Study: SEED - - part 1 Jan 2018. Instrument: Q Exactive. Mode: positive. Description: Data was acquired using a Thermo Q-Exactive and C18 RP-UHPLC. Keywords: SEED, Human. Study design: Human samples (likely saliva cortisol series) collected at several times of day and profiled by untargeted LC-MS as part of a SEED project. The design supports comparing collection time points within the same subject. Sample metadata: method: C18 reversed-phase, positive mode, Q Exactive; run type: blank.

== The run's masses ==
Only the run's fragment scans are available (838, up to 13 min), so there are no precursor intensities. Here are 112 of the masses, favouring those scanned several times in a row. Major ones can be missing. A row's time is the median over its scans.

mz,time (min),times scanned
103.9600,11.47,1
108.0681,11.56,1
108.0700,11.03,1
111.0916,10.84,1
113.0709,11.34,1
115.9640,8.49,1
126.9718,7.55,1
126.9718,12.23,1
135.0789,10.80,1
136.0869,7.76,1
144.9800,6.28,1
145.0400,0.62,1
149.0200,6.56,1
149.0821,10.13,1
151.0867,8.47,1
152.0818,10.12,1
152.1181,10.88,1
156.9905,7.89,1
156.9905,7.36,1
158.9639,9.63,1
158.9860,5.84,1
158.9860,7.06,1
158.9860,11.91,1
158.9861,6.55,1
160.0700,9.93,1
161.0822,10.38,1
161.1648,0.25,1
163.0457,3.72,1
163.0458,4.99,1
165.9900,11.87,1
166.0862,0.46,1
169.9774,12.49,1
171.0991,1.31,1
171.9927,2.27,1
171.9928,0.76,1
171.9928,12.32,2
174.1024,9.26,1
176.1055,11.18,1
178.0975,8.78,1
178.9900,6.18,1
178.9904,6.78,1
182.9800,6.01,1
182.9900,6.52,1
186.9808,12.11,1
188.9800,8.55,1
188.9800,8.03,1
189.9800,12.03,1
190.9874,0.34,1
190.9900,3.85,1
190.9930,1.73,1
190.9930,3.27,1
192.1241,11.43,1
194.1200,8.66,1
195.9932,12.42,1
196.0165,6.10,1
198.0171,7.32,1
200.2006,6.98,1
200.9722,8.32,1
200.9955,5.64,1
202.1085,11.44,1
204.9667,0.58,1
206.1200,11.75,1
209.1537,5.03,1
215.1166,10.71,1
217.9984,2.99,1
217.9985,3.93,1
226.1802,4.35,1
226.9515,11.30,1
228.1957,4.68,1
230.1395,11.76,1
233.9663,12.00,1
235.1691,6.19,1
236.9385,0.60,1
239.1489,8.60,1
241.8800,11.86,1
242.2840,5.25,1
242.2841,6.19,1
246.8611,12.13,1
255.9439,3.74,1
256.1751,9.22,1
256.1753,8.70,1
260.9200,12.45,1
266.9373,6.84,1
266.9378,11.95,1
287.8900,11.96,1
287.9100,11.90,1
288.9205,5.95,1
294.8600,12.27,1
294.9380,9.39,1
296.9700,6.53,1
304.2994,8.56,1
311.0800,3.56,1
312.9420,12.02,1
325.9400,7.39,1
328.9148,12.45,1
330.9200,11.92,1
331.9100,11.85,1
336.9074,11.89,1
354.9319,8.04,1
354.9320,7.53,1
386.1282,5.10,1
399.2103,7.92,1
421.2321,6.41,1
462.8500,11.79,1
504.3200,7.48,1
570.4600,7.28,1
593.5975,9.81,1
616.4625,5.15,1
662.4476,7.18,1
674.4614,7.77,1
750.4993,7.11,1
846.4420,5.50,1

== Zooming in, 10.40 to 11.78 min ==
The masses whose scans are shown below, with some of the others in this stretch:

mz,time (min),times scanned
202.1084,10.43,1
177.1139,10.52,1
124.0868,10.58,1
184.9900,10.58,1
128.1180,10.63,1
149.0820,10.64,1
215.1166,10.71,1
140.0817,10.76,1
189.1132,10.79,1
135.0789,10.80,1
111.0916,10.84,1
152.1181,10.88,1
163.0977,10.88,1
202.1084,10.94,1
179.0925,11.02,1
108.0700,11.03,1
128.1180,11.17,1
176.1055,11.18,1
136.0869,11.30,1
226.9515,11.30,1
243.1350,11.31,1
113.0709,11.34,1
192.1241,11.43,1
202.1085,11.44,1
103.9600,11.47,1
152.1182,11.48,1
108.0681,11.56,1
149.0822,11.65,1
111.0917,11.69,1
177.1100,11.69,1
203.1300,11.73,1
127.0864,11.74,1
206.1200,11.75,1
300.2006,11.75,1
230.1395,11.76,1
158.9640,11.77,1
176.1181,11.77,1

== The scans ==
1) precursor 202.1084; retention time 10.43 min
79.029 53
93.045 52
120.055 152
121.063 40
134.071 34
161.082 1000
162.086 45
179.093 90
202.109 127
Ion formula C10H12N5+; adduct and structure open.

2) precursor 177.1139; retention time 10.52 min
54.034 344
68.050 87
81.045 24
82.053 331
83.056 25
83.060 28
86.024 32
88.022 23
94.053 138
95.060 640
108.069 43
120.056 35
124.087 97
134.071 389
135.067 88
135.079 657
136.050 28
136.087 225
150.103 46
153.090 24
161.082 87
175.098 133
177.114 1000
Ion formula C9H13N4+; adduct and structure open.

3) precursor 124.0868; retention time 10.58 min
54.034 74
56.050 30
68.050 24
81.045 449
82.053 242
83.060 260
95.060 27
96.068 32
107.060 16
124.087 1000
Ion formula C6H10N3+; adduct and structure open.

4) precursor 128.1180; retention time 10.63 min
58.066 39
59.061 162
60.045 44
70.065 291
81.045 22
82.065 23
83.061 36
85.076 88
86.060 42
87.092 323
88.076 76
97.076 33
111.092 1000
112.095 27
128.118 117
Ion formula C6H14N3+; adduct and structure open.

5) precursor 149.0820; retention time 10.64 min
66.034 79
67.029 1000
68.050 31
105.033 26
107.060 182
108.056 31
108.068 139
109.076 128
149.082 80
Ion C7H9N4+, likely [M+H]+ of C7H8N4; structure open.
Possible structures for C7H8N4 [M+H]+ (probability):
  (2,6-dimethylpyrimidin-4-yl)cyanamide, Cc1cc(NC#N)nc(C)n1, p=39%
  (4,6-Dimethylpyrimidin-2-yl)cyanamide, Cc1cc(C)nc(NC#N)n1, p=28%
  5,7-dimethyl-[1,2,4]triazolo[1,5-a]pyrimidine, Cc1cc(C)n2ncnc2n1, p=6%
  none of these, p=27%

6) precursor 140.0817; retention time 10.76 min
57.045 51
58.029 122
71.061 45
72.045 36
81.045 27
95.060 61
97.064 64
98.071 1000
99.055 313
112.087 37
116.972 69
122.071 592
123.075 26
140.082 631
Ion formula C6H10N3O+; adduct and structure open. Class: Organonitrogen compounds.

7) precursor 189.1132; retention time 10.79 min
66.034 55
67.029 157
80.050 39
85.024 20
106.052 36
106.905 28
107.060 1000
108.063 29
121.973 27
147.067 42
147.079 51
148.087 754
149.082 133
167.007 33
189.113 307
Ion formula C10H13N4+; adduct and structure open.

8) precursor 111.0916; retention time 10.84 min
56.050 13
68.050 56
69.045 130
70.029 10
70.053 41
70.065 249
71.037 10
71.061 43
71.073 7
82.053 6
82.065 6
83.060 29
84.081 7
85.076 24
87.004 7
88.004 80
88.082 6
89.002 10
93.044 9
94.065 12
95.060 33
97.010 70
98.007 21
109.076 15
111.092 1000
Ion formula C6H11N2+; adduct and structure open.

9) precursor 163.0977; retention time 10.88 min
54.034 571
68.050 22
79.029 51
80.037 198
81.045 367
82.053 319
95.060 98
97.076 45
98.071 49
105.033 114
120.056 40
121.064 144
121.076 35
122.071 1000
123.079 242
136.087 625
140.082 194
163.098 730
Ion formula C8H11N4+; adduct and structure open.

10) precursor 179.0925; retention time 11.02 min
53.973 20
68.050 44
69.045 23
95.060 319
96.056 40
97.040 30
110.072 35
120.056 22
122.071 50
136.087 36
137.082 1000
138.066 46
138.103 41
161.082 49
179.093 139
Ion C8H11N4O+, likely [M+H]+ of C8H10N4O; structure open.

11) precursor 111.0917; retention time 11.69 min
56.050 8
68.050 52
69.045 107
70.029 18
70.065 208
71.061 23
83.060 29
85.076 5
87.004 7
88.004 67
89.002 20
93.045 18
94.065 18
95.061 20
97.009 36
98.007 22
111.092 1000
Ion formula C6H11N2+; adduct and structure open.

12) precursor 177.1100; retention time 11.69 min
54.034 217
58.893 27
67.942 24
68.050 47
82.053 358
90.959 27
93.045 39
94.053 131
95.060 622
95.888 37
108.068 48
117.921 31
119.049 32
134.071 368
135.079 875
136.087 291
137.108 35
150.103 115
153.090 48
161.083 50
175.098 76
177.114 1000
Ion formula C9H13N4+; adduct and structure open.

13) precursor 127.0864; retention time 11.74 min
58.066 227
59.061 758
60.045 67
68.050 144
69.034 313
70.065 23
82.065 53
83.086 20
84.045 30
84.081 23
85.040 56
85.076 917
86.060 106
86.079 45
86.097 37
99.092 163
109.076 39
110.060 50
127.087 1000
Ion C6H11N2O+, likely [M+H]+ of C6H10N2O; structure open.
Possible structures for C6H10N2O [M+H]+ (probability):
  2,4-dimethyl-4,5-dihydro-1H-pyrimidin-6-one, CC1=NC(C)CC(=O)N1, p=13%
  2-methyl-1,4,5,6-tetrahydro-1,3-diazepin-7-one, CC1=NCCCC(=O)N1, p=6%
  none of these, p=81%

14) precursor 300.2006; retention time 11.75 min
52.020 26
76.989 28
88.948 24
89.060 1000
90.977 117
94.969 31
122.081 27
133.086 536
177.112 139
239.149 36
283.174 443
Hexaethylene glycol, OCCOCCOCCOCCOCCOCCO or a close isomer (C12H26O7, [M+NH4]+). Class: Organooxygen compounds.
Possible structures for C12H26O7 [M+NH4]+ (probability):
  Hexaethylene glycol, OCCOCCOCCOCCOCCOCCO, p=47%
  none of these, p=53%

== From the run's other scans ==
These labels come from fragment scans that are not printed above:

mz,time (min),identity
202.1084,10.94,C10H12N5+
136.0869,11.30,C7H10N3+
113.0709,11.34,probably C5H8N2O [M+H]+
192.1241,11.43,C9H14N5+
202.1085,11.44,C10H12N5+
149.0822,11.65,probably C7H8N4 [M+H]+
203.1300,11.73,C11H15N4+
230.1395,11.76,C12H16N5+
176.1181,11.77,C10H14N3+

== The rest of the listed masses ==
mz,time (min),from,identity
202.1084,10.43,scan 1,C10H12N5+
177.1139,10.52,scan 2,C9H13N4+
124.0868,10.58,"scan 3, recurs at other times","C6H10N3+ (perhaps background, or a peak's tail)"
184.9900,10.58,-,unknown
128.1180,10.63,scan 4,C6H14N3+
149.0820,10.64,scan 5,probably C7H8N4 [M+H]+
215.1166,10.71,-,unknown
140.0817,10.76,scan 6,C6H10N3O+
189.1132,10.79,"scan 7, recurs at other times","C10H13N4+ (perhaps background, or a peak's tail)"
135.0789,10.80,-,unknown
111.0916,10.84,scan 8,C6H11N2+
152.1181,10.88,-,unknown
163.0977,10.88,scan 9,C8H11N4+
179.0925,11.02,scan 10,probably C8H10N4O [M+H]+
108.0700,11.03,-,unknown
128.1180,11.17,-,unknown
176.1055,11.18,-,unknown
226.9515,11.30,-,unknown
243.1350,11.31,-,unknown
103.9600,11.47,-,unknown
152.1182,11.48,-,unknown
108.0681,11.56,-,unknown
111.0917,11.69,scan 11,C6H11N2+
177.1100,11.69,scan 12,C9H13N4+
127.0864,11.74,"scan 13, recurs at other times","probably C6H10N2O [M+H]+ (perhaps background, or a peak's tail)"
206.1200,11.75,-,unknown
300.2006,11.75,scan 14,"Hexaethylene glycol or an isomer, C12H26O7 [M+NH4]+, usually a lab contaminant"
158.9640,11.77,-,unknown